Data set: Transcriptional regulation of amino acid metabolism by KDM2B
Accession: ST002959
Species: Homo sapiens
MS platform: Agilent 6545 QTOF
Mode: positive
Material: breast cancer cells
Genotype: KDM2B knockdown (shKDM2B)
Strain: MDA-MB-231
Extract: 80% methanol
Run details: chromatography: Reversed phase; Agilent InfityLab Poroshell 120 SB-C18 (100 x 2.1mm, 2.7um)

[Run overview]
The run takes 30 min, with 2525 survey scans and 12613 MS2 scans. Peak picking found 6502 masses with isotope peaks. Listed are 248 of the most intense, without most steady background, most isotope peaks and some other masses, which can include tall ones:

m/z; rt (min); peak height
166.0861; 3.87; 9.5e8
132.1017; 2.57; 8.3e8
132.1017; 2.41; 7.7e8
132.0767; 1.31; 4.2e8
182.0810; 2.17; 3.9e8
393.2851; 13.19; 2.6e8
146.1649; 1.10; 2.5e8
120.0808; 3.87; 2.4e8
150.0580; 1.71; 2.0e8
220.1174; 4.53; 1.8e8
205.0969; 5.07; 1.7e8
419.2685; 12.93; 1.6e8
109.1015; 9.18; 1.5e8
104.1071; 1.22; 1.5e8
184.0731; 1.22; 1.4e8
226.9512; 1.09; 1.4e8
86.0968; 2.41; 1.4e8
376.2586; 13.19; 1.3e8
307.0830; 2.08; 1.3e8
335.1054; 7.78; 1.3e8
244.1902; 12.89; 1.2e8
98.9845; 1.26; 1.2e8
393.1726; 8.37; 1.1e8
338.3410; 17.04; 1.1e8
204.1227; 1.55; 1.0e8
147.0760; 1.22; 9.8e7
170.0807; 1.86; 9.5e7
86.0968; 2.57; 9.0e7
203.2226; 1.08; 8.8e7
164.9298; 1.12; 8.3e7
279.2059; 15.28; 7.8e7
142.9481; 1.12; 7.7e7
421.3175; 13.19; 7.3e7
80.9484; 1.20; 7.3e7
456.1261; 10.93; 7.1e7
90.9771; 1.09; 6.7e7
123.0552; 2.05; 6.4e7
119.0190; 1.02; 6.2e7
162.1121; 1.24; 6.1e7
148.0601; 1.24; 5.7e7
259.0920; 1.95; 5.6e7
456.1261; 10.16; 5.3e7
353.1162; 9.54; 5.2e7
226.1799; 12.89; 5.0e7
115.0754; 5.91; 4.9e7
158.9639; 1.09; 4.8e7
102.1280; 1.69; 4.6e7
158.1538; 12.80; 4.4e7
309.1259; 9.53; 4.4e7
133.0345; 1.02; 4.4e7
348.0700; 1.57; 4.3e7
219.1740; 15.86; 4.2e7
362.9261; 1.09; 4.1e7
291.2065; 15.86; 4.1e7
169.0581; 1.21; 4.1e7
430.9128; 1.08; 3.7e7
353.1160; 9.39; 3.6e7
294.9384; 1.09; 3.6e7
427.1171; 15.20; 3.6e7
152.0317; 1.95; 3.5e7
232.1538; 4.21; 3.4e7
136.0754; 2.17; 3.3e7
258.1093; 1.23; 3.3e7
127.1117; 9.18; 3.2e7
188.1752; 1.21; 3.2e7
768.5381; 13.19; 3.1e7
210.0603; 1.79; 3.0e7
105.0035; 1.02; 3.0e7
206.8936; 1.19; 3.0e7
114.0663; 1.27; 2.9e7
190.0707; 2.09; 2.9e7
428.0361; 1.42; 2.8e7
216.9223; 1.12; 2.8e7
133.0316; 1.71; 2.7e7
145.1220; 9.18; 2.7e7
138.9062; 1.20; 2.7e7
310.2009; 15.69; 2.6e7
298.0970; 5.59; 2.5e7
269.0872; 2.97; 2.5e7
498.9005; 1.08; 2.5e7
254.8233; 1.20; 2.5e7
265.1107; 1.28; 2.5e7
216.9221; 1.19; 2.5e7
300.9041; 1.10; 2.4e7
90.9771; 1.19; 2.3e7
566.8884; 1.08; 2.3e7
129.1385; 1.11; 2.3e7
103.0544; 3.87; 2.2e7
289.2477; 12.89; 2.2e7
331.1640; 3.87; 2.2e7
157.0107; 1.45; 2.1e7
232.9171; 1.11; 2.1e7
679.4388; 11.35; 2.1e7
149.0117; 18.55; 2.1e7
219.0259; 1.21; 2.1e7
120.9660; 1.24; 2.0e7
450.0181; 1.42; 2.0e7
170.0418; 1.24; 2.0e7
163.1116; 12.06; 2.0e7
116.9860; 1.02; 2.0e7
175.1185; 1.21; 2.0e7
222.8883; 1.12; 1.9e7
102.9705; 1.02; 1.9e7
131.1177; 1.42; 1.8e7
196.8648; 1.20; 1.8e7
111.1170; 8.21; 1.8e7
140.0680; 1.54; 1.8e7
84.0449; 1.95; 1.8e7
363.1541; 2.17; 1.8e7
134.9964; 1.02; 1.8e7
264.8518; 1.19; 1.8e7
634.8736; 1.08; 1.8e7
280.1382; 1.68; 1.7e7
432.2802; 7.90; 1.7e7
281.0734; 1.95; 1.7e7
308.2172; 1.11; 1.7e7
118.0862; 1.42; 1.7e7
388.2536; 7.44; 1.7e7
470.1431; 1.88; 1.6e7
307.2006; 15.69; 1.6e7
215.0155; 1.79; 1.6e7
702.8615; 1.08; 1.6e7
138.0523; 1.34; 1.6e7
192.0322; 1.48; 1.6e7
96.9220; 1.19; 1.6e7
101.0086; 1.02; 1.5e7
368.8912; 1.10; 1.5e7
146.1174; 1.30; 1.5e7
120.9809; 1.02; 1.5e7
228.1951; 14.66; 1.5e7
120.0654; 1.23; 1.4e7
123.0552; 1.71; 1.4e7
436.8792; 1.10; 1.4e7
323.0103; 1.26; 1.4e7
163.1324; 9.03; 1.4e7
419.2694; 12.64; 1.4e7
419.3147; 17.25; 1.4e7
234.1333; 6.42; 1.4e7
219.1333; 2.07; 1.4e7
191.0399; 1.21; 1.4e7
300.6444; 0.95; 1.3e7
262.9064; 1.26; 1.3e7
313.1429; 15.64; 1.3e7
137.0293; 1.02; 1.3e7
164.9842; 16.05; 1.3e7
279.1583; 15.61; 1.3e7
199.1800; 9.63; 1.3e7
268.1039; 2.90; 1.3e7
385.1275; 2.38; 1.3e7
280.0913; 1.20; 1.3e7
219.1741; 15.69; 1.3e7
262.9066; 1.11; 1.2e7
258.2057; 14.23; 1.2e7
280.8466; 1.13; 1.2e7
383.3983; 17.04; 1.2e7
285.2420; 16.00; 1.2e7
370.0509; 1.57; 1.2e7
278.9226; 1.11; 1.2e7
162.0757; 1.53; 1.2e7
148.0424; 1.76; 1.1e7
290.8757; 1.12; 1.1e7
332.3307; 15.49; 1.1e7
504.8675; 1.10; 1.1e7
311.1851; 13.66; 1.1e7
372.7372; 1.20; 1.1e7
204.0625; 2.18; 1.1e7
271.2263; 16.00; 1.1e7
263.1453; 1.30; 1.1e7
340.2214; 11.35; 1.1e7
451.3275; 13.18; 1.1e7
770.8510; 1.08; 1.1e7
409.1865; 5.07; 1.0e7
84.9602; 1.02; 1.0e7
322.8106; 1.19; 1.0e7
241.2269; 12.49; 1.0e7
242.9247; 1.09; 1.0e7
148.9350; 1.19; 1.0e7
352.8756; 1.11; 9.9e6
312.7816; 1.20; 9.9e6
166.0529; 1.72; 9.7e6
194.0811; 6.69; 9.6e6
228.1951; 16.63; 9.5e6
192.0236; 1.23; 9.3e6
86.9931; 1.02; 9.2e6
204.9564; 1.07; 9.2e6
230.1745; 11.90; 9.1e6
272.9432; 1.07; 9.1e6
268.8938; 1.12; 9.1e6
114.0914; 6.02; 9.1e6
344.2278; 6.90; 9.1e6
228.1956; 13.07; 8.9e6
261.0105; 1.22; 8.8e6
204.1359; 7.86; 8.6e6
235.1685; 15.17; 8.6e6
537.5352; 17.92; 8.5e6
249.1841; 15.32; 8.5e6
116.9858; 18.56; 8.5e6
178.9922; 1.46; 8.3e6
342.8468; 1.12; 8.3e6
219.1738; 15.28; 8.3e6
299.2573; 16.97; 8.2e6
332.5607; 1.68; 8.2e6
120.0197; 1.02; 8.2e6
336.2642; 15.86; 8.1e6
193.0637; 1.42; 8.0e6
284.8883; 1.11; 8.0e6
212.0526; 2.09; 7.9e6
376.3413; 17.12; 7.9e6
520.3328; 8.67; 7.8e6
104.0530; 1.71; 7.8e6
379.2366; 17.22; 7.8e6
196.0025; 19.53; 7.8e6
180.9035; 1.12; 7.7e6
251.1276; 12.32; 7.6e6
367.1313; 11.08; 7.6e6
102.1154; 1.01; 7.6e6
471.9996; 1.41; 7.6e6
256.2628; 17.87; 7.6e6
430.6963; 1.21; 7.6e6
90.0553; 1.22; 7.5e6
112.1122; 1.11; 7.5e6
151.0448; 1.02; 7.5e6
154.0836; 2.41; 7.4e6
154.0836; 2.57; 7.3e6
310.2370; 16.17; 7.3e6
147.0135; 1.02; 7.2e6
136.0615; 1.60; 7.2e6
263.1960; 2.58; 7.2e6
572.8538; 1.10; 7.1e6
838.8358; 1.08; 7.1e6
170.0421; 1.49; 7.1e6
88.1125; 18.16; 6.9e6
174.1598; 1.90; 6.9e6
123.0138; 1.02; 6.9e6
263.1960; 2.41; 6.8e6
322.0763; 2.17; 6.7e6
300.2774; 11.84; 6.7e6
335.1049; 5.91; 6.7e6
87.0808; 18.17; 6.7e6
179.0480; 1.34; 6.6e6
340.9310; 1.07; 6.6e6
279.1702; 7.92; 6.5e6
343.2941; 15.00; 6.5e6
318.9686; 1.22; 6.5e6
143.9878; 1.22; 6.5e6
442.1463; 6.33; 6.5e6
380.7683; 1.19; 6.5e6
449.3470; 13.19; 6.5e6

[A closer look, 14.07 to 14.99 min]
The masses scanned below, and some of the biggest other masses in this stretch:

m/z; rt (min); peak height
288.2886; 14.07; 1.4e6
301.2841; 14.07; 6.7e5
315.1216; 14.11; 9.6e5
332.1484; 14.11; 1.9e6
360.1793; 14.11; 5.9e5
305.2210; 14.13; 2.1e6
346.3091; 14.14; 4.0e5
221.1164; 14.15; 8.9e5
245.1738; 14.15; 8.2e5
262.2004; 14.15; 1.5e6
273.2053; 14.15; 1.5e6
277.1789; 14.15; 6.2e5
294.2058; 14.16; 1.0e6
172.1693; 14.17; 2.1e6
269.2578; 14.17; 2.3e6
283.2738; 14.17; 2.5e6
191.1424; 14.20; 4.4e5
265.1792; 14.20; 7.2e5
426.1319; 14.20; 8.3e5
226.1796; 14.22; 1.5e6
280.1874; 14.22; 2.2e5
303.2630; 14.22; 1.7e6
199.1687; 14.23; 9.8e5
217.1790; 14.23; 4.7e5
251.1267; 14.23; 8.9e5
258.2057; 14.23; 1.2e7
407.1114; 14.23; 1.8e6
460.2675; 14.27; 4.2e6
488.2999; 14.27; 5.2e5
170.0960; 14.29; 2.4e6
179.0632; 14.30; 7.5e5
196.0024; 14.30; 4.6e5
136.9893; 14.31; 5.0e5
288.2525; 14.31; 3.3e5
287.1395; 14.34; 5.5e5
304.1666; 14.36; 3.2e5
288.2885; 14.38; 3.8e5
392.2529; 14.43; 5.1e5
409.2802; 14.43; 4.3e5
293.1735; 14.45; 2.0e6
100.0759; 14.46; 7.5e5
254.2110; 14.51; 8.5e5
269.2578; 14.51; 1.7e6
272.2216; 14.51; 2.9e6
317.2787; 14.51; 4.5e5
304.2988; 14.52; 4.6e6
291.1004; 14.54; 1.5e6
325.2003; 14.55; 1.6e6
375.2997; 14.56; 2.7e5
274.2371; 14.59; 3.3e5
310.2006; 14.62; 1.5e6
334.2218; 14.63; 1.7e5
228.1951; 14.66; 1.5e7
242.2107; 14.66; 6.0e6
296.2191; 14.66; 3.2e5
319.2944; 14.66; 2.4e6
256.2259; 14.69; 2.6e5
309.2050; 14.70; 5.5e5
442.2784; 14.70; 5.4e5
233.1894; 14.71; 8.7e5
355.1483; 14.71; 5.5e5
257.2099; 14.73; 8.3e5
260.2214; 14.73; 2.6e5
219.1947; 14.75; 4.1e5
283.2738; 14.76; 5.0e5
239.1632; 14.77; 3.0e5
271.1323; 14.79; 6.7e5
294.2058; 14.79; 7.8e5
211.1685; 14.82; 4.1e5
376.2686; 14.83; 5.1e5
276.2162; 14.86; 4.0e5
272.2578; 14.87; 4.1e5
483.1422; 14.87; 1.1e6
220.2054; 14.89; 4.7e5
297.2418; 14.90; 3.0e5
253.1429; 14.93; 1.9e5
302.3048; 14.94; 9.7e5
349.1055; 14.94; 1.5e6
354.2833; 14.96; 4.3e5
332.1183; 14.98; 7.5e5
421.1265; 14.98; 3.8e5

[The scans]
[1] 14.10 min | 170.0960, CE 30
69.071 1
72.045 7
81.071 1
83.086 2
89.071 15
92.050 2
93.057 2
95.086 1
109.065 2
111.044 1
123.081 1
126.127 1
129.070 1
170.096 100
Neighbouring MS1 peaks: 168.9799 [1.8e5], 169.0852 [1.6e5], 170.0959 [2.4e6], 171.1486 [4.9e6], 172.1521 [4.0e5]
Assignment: Ion formula C12H12N+; adduct and structure open.

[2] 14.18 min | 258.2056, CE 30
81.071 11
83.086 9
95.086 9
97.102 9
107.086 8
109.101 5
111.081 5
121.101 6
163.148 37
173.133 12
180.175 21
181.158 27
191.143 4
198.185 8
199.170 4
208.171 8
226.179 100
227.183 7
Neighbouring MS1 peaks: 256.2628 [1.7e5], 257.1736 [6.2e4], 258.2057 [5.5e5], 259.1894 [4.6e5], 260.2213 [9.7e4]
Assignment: C14H28NO3+; most likely C14H27NO3 as [M+H]+. No structure assigned.

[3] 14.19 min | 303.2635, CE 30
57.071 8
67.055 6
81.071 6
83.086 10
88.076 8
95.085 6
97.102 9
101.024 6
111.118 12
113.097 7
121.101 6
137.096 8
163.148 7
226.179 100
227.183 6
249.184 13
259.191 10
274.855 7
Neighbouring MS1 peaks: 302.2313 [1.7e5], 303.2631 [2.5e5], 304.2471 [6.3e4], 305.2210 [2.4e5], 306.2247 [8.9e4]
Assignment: Fragments with one fitting formula: 113.097 C7H13O+, 111.118 C8H15+, 101.024 C4H5O3+, 97.102 C7H13+, 95.085 C7H11+, 88.076 C4H10NO+, 83.086 C6H11+, 81.071 C6H9+. Formula: undetermined. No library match.

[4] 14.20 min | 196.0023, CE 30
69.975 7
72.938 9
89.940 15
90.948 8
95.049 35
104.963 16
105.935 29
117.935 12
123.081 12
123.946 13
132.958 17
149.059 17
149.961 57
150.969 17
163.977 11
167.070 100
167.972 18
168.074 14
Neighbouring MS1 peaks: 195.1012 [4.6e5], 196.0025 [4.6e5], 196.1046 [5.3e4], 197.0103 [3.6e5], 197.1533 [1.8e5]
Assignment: Reads as inorganic or metal-containing ion.

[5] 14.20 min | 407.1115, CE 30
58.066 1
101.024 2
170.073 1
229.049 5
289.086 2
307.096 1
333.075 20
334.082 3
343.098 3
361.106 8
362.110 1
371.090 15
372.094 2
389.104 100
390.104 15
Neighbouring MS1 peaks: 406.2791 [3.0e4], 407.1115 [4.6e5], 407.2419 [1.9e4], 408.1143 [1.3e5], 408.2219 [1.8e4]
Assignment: C23H19O7+; most likely C23H18O7 as [M+H]+. No structure assigned.
Structure candidates for C23H18O7 [M+H]+, most likely first: O=C(O)CCC(=O)c1ccc(Oc2ccc(Oc3ccc(C(=O)O)cc3)cc2)cc1 (in silico) 19%; other 81%
Peaks: 389.104: C23H17O6+ (H2O lost)

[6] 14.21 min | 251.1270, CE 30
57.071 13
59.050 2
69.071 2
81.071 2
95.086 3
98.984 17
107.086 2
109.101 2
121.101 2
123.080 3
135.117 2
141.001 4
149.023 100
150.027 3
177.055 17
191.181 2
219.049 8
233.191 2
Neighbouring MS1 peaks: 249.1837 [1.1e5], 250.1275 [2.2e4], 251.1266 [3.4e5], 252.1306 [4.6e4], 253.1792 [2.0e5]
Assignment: C14H19O4+; most likely C14H18O4 as [M+H]+. No structure assigned.
Structure candidates for C14H18O4 [M+H]+, most likely first: 2-O-butyl 1-O-ethyl benzene-1,2-dicarboxylate, CCCCOC(=O)c1ccccc1C(=O)OCC 7%; 1-O-ethyl 2-O-(2-methylpropyl) benzene-1,2-dicarboxylate, CCOC(=O)c1ccccc1C(=O)OCC(C)C 4%; other 89%
Peaks: 177.055: C10H9O3+ (C4H10O lost); 149.023: C8H5O3+; 57.071: C4H9+

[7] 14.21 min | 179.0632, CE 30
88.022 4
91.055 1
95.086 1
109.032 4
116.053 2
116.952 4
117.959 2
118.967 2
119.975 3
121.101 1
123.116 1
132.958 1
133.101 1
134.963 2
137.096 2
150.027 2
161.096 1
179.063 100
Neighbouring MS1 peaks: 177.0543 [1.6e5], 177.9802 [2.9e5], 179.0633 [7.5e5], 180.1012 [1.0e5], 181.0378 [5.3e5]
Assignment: Fragments with one fitting formula: 91.055 C7H7+. Formula: undetermined. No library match.

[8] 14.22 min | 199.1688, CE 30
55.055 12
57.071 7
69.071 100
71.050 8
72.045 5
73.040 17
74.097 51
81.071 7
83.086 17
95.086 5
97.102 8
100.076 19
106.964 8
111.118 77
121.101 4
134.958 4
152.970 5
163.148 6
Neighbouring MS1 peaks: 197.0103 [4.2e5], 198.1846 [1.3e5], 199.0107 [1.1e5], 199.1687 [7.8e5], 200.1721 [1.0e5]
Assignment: C12H23O2+; most likely C12H22O2 as [M+H]+. No structure assigned.
Peaks: 163.148: C12H19+ (2 H2O lost); 111.118: C8H15+ (C4H8O2 lost); 97.102: C7H13+; 95.086: C7H11+; 83.086: C6H11+; 81.071: C6H9+; 71.050: C4H7O+; 69.071: C5H9+; 57.071: C4H9+; 55.055: C4H7+

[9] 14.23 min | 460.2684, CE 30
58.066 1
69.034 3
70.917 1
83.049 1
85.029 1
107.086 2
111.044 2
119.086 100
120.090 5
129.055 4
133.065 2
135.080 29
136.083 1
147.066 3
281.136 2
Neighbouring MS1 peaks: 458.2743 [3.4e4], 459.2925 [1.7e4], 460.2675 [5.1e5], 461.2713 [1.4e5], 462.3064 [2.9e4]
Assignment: Fragments with one fitting formula: 119.086 C9H11+. Formula: undetermined. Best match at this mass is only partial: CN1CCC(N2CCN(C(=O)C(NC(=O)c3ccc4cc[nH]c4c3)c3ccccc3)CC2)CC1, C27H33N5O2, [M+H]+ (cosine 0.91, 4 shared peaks).

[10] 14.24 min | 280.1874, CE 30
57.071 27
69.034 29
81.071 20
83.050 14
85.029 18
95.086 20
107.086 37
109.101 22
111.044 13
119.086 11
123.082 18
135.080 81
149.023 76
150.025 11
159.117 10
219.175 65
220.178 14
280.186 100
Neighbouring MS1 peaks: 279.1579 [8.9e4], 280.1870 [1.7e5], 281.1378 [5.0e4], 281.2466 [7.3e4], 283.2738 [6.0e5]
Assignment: Elutes with scan 2, and together they fit one molecule, C14H27NO3, as [M+H]+ there and [M+Na]+ here. Without that clue: Fragments with one fitting formula: 109.101 C8H13+, 95.086 C7H11+, 85.029 C4H5O2+, 81.071 C6H9+, 69.034 C4H5O+. Formula: undetermined. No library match.

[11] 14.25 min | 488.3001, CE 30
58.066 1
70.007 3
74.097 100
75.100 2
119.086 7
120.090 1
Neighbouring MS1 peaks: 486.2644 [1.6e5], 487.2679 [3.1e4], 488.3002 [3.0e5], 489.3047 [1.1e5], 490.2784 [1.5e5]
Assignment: Tentative composition C28H42NO6+. A better scan would help confirm this.
Peaks: 119.086: C9H11+; 74.097: C4H12N+

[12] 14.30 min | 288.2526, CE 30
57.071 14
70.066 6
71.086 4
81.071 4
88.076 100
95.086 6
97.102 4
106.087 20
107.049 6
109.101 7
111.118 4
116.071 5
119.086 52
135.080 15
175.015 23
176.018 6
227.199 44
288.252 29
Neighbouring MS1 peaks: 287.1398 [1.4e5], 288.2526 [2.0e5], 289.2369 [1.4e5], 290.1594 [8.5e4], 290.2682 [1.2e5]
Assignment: Tentatively Lauryl diethanolamide, CCCCCCCCCCCC(=O)N(CCO)CCO or a related isomer (C16H33NO3, [M+H]+).
Peaks: 288.252: C16H34NO3+ precursor; 135.080: C9H11O+; 119.086: C9H11+; 116.071: C5H10NO2+; 109.101: C8H13+; 107.049: C7H7O+; 106.087: C4H12NO2+; 95.086: C7H11+; 88.076: C4H10NO+; 81.071: C6H9+; 71.086: C5H11+; 70.066: C4H8N+; 57.071: C4H9+

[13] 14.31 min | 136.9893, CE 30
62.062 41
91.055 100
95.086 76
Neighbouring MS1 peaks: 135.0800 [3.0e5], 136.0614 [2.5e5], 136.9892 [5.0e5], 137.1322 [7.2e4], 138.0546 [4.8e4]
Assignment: Reads as iron adduct ion (FeC2H9O3+). A better scan would help confirm this.

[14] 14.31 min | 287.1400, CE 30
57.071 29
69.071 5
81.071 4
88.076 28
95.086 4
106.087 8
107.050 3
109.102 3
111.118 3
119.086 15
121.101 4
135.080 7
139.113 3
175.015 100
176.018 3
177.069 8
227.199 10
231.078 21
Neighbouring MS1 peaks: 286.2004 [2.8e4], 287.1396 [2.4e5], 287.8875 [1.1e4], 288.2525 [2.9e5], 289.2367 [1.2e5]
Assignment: Ion formula C14H24O4P+; adduct and structure open. This ion alone may not settle the call.

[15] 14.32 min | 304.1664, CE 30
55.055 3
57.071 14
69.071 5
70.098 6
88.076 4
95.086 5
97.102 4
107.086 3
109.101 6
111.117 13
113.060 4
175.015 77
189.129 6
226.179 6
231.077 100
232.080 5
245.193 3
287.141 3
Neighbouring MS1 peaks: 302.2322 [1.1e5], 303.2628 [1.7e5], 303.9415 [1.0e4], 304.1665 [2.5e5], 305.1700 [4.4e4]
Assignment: C14H27NO4P+; most likely C14H23O4P as [M+NH4]+. No structure assigned.

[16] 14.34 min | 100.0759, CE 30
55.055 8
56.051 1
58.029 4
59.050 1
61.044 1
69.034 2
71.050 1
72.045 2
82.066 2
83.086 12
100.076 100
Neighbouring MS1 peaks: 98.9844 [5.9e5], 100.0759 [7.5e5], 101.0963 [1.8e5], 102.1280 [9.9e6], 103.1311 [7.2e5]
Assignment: Tentative composition C5H10NO+.
Peaks: 100.076: C5H10NO+ precursor; 82.066: C5H8N+ (H2O lost); 72.045: C3H6NO+ (C2H4 lost); 71.050: C4H7O+ (CH3N lost); 69.034: C4H5O+ (CH5N lost); 59.050: C3H7O+ (C2H3N lost); 58.029: C2H4NO+ (C3H6 lost); 56.051: C3H6N+ (C2H4O lost); 55.055: C4H7+ (CH3NO lost)

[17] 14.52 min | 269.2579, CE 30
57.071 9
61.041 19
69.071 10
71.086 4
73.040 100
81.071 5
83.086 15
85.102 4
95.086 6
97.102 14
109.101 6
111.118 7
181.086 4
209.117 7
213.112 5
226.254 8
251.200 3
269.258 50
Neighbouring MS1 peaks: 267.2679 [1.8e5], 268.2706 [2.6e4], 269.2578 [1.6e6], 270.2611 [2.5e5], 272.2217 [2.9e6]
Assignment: C16H33N2O+; most likely C16H32N2O as [M+H]+. No structure assigned.
Peaks: 269.258: C16H33N2O+ precursor; 226.254: C15H32N+ (HNCO lost); 111.118: C8H15+; 109.101: C8H13+; 97.102: C7H13+; 95.086: C7H11+; 83.086: C6H11+; 81.071: C6H9+; 73.040: C2H5N2O+; 71.086: C5H11+; 69.071: C5H9+; 57.071: C4H9+

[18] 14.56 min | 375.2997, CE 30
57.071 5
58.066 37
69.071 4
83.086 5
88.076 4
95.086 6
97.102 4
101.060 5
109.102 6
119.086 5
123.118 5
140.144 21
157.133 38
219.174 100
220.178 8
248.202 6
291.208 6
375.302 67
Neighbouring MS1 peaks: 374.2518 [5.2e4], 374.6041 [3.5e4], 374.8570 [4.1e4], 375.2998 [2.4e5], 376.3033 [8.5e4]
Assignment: Ion formula C23H39N2O2+; adduct and structure open.
Peaks: 375.302: C23H39N2O2+ precursor; 291.208: C17H27N2O2+ (C6H12 lost); 248.202: C16H26NO+; 219.174: C15H23O+; 157.133: C8H17N2O+; 140.144: C9H18N+; 123.118: C9H15+; 119.086: C9H11+; 109.102: C8H13+; 101.060: C5H9O2+; 95.086: C7H11+; 88.076: C4H10NO+; 83.086: C6H11+; 58.066: C3H8N+; 57.071: C4H9+

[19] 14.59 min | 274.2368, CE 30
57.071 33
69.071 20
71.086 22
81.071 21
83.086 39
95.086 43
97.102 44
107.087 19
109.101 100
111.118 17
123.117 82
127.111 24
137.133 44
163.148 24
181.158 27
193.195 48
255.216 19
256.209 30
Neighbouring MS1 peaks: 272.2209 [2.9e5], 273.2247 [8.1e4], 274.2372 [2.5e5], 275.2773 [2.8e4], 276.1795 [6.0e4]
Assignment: C15H32NO3+; most likely C15H28O3 as [M+NH4]+. No structure assigned.
Peaks: 193.195: C14H25+; 163.148: C12H19+; 137.133: C10H17+; 123.117: C9H15+; 111.118: C8H15+; 109.101: C8H13+; 107.087: C8H11+; 97.102: C7H13+; 95.086: C7H11+; 83.086: C6H11+; 81.071: C6H9+; 71.086: C5H11+; 69.071: C5H9+; 57.071: C4H9+

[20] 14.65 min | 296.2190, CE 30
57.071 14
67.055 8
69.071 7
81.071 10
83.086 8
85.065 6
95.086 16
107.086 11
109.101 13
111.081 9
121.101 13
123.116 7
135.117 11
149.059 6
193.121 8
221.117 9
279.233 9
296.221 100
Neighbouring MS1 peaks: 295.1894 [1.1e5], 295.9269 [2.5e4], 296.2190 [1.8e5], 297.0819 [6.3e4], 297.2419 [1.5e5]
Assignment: Ion formula C15H31NNaO3+; adduct and structure open. This ion alone may not settle the call.
Peaks: 296.221: C15H31NNaO3+ precursor; 193.121: C10H18NaO2+; 135.117: C10H15+; 123.116: C9H15+; 121.101: C9H13+; 111.081: C7H11O+; 109.101: C8H13+; 107.086: C8H11+; 95.086: C7H11+; 85.065: C5H9O+; 83.086: C6H11+; 81.071: C6H9+; 69.071: C5H9+; 67.055: C5H7+; 57.071: C4H9+

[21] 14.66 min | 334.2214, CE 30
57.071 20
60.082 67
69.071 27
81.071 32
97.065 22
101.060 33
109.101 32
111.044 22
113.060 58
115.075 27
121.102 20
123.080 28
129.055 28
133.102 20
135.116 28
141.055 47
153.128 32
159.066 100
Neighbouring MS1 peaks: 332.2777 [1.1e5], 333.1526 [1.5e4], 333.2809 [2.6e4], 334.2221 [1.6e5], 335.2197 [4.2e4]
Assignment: Ion formula C16H32NO6+; adduct and structure open.
Peaks: 159.066: C7H11O4+; 153.128: C10H17O+; 141.055: C7H9O3+; 133.102: C10H13+; 129.055: C6H9O3+; 123.080: C8H11O+; 121.102: C9H13+; 115.075: C6H11O2+; 113.060: C6H9O2+; 111.044: C6H7O2+; 109.101: C8H13+; 101.060: C5H9O2+; 97.065: C6H9O+; 81.071: C6H9+; 69.071: C5H9+; 57.071: C4H9+

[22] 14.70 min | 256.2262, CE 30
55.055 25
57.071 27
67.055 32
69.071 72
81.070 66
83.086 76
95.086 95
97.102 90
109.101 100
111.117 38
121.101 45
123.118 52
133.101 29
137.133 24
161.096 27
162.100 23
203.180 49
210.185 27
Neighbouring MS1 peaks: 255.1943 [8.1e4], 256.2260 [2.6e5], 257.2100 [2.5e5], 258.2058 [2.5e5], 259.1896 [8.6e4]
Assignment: Ion formula C15H30NO2+; adduct and structure open.
Peaks: 210.185: C13H24NO+ (C2H6O lost); 203.180: C15H23+ (2 H2O + NH3 lost); 137.133: C10H17+; 133.101: C10H13+; 123.118: C9H15+; 121.101: C9H13+; 111.117: C8H15+; 109.101: C8H13+; 97.102: C7H13+; 95.086: C7H11+; 83.086: C6H11+; 81.070: C6H9+; 69.071: C5H9+; 67.055: C5H7+; 57.071: C4H9+; 55.055: C4H7+

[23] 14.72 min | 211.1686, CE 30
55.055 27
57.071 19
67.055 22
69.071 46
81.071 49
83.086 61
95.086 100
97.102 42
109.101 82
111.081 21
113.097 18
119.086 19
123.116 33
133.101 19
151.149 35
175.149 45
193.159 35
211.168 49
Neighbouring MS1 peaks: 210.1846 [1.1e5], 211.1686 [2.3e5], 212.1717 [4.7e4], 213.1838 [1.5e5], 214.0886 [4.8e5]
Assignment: Ion formula C13H23O2+; adduct and structure open.
Peaks: 211.168: C13H23O2+ precursor; 193.159: C13H21O+ (H2O lost); 175.149: C13H19+ (2 H2O lost); 151.149: C11H19+ (C2H4O2 lost); 133.101: C10H13+; 123.116: C9H15+ (C4H8O2 lost); 113.097: C7H13O+ (C6H10O lost); 111.081: C7H11O+; 109.101: C8H13+; 97.102: C7H13+; 95.086: C7H11+; 83.086: C6H11+; 81.071: C6H9+; 69.071: C5H9+; 67.055: C5H7+; 57.071: C4H9+; 55.055: C4H7+

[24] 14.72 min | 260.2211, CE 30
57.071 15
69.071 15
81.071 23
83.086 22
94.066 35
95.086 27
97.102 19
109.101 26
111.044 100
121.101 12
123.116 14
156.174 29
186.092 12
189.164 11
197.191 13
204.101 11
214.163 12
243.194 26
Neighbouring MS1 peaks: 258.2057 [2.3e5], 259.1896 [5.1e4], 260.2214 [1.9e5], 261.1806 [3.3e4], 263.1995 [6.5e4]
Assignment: Ion formula C14H30NO3+; adduct and structure open.
Peaks: 197.191: C13H25O+ (CH5NO2 lost); 189.164: C14H21+; 123.116: C9H15+; 121.101: C9H13+; 111.044: C6H7O2+; 109.101: C8H13+; 97.102: C7H13+; 95.086: C7H11+; 83.086: C6H11+; 81.071: C6H9+; 69.071: C5H9+; 57.071: C4H9+

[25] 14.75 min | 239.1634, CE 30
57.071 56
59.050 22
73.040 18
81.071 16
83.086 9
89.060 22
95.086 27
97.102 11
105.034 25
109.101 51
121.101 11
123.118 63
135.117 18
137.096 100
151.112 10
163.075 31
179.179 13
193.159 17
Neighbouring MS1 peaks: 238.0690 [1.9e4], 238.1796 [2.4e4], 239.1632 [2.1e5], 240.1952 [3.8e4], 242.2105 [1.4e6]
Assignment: C14H23O3+; most likely C14H22O3 as [M+H]+. No structure assigned.
Peaks: 193.159: C13H21O+ (CH2O2 lost); 151.112: C10H15O+ (C4H8O2 lost); 137.096: C9H13O+; 135.117: C10H15+; 123.118: C9H15+; 121.101: C9H13+; 109.101: C8H13+; 105.034: C7H5O+; 97.102: C7H13+; 95.086: C7H11+; 83.086: C6H11+; 81.071: C6H9+; 59.050: C3H7O+; 57.071: C4H9+

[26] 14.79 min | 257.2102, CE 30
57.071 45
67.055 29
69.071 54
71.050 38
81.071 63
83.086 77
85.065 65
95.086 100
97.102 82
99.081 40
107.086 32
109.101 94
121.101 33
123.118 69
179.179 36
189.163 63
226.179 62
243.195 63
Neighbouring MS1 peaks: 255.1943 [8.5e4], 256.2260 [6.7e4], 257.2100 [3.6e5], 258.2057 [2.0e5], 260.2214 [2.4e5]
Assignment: C15H29O3+; most likely C15H28O3 as [M+H]+. No structure assigned.
Structure candidates for C15H28O3 [M+H]+, most likely first: methyl 12-oxotetradecanoate, CCC(=O)CCCCCCCCCCC(=O)OC 15%; other 85%
Peaks: 189.163: C14H21+; 123.118: C9H15+; 121.101: C9H13+; 109.101: C8H13+; 107.086: C8H11+; 99.081: C6H11O+; 97.102: C7H13+; 95.086: C7H11+; 85.065: C5H9O+; 83.086: C6H11+; 81.071: C6H9+; 71.050: C4H7O+; 69.071: C5H9+; 67.055: C5H7+; 57.071: C4H9+

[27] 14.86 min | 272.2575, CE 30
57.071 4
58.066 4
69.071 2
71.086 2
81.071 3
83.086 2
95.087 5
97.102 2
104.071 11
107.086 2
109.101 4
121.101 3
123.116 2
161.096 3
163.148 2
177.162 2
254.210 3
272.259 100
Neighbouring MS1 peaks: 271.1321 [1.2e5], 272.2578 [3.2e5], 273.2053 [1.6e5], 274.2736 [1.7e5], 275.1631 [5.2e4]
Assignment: Ion formula C16H34NO2+; adduct and structure open.
Structure candidates for C16H33NO2 [M+H]+, most likely first: 2-(Dodecyldimethylammonio)acetate, CCCCCCCCCCCC[N+](C)(C)CC(=O)[O-] 17%; other 83%
Peaks: 272.259: C16H34NO2+ precursor; 123.116: C9H15+; 121.101: C9H13+; 109.101: C8H13+; 107.086: C8H11+; 104.071: C4H10NO2+; 97.102: C7H13+; 95.087: C7H11+; 83.086: C6H11+; 81.071: C6H9+; 71.086: C5H11+; 69.071: C5H9+; 58.066: C3H8N+; 57.071: C4H9+

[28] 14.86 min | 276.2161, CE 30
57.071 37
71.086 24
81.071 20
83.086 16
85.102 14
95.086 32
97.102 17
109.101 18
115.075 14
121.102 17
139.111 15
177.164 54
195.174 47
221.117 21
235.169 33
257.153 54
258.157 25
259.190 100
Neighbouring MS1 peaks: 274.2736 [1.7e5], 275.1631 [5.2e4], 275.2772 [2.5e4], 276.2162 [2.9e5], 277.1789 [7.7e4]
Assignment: C14H30NO4+; most likely C14H26O4 as [M+NH4]+. No structure assigned.
Structure candidates for C14H26O4 [M+NH4]+, most likely first: Tetradecanedioic acid, O=C(O)CCCCCCCCCCCCC(=O)O 28%; other 72%
Peaks: 259.190: C14H27O4+ (NH3 lost); 195.174: C13H23O+; 177.164: C13H21+; 121.102: C9H13+; 115.075: C6H11O2+; 109.101: C8H13+; 97.102: C7H13+; 95.086: C7H11+; 85.102: C6H13+; 83.086: C6H11+; 81.071: C6H9+; 71.086: C5H11+; 57.071: C4H9+

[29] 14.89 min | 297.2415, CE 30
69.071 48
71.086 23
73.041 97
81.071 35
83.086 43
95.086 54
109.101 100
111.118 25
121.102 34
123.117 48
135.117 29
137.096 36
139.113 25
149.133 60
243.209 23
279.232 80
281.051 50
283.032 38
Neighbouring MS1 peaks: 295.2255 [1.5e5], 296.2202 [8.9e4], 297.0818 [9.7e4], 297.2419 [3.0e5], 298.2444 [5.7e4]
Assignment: Ion formula C18H33O3+; adduct and structure open.
Peaks: 279.232: C18H31O2+ (H2O lost); 149.133: C11H17+; 139.113: C9H15O+; 137.096: C9H13O+; 135.117: C10H15+; 123.117: C9H15+; 121.102: C9H13+; 111.118: C8H15+; 109.101: C8H13+; 95.086: C7H11+; 83.086: C6H11+; 81.071: C6H9+; 71.086: C5H11+; 69.071: C5H9+

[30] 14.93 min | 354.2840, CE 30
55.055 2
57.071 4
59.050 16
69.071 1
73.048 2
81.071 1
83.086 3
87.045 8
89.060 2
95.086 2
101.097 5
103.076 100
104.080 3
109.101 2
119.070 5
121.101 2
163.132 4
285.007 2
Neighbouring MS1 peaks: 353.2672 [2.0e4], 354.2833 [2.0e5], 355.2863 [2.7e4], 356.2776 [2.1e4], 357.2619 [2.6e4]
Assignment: C17H40NO6+; most likely C17H36O6 as [M+NH4]+. No structure assigned. Class: Organooxygen compounds.
Structure candidates for C17H36O6 [M+NH4]+, most likely first: CCCCOCCOCCOCOCCOCCOCCCC 42%; other 58%
Peaks: 163.132: C8H19O3+; 119.070: C5H11O3+; 103.076: C5H11O2+; 101.097: C6H13O+; 87.045: C4H7O2+; 59.050: C3H7O+; 57.071: C4H9+

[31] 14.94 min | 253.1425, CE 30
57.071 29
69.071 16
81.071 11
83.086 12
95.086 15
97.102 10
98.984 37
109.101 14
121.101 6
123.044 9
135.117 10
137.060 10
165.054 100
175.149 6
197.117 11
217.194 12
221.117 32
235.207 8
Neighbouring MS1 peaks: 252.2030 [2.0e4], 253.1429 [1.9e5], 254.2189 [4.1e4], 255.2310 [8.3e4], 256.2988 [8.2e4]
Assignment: C14H21O4+; most likely C14H20O4 as [M+H]+. No structure assigned.
Peaks: 221.117: C13H17O3+ (CH4O lost); 197.117: C11H17O3+ (C3H4O lost); 175.149: C13H19+ (CH2O4 lost); 165.054: C9H9O3+ (C5H12O lost); 137.060: C8H9O2+; 135.117: C10H15+; 123.044: C7H7O2+; 121.101: C9H13+; 109.101: C8H13+; 97.102: C7H13+; 95.086: C7H11+; 83.086: C6H11+; 81.071: C6H9+; 69.071: C5H9+; 57.071: C4H9+

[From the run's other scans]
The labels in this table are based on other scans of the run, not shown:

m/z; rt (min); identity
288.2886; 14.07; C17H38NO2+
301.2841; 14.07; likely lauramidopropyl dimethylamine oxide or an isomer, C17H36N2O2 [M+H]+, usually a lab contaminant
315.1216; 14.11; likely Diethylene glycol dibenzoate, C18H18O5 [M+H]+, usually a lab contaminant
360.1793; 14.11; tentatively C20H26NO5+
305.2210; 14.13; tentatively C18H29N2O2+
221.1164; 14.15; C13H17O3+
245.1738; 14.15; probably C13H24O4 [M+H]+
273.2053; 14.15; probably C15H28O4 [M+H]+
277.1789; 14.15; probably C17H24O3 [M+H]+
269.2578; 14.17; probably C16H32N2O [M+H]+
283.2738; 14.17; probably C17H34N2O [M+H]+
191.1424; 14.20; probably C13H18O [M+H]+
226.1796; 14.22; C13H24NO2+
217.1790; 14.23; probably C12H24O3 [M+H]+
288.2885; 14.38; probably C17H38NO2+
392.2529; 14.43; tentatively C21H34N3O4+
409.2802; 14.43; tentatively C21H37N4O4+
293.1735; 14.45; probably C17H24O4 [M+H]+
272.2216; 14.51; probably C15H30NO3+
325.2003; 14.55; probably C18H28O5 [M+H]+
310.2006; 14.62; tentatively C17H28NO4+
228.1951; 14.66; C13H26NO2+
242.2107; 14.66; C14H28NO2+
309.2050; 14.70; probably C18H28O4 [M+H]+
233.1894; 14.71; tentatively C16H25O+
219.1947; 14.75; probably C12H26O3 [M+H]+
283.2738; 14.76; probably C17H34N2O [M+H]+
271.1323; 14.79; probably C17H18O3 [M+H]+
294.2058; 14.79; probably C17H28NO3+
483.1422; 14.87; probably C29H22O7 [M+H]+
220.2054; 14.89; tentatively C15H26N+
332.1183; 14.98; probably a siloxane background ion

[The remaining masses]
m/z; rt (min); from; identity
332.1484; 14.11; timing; probably [M+NH4]+ of the molecule that gives 315.1216 (likely Diethylene glycol dibenzoate), usually a lab contaminant
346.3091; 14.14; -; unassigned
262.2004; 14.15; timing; probably [M+NH4]+ of the molecule that gives 245.1738 (C13H24O4)
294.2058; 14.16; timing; probably [M+NH4]+ of the molecule that gives 277.1789 (C17H24O3)
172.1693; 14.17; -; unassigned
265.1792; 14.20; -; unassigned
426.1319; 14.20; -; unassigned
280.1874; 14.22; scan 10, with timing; probably [M+Na]+ of the molecule that gives 258.2057 (C14H27NO3)
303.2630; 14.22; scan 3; unassigned
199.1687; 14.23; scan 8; probably C12H22O2 [M+H]+
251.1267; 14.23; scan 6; probably C14H18O4 [M+H]+
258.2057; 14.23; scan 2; probably C14H27NO3 [M+H]+
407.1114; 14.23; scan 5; probably C23H18O7 [M+H]+
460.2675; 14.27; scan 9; unassigned
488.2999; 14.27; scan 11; tentatively C28H42NO6+
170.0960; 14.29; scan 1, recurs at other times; probably C12H12N+ (perhaps background, or a peak's tail)
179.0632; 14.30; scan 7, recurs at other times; unassigned (perhaps background, or a peak's tail)
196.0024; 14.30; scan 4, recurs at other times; probably an inorganic or metal-containing ion (perhaps background, or a peak's tail)
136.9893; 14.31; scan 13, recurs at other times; probably an iron adduct ion (perhaps background, or a peak's tail)
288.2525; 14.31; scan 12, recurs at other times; tentatively Lauryl diethanolamide or an isomer, C16H33NO3 [M+H]+, usually a lab contaminant (perhaps background, or a peak's tail)
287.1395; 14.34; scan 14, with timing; probably [M+H]+ of the molecule that gives 304.1666 (C14H23O4P)
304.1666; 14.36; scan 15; probably C14H23O4P [M+NH4]+
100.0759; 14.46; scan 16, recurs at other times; tentatively C5H10NO+ (perhaps background, or a peak's tail)
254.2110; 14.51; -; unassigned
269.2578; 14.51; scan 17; probably C16H32N2O [M+H]+
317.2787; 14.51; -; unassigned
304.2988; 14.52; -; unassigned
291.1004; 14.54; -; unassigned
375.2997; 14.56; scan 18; C23H39N2O2+
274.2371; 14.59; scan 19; probably C15H28O3 [M+NH4]+
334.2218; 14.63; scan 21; C16H32NO6+
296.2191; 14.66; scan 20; probably C15H31NNaO3+
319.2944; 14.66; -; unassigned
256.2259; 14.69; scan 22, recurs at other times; C15H30NO2+ (perhaps background, or a peak's tail)
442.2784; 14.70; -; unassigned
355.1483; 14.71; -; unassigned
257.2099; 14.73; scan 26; probably C15H28O3 [M+H]+
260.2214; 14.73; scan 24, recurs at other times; C14H30NO3+ (perhaps background, or a peak's tail)
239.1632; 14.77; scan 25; probably C14H22O3 [M+H]+
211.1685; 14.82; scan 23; C13H23O2+
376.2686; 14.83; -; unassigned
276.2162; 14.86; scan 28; probably C14H26O4 [M+NH4]+
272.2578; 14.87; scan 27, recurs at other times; C16H34NO2+ (perhaps background, or a peak's tail)
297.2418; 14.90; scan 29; C18H33O3+
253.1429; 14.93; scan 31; probably C14H20O4 [M+H]+
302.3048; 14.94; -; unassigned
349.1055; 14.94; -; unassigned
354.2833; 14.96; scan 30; probably C17H36O6 [M+NH4]+
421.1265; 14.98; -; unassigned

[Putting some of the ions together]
- At 14.11 min, 2 masses probably come from one molecule, likely Diethylene glycol dibenzoate (C18H18O5), usually a lab contaminant: 315.1216 [M+H]+ and 332.1484 [M+NH4]+.
- At 14.15 min, 2 masses probably come from one molecule, C13H24O4: 245.1738 [M+H]+ and 262.2004 [M+NH4]+.
- At 14.15 min, 2 masses probably come from one molecule, C17H24O3: 277.1789 [M+H]+ and 294.2058 [M+NH4]+.
- At 14.23 min, 2 masses probably come from one molecule, C14H27NO3: 258.2057 [M+H]+ and 280.1874 [M+Na]+.
- At 14.36 min, 2 masses probably come from one molecule, C14H23O4P: 304.1666 [M+NH4]+ and 287.1395 [M+H]+.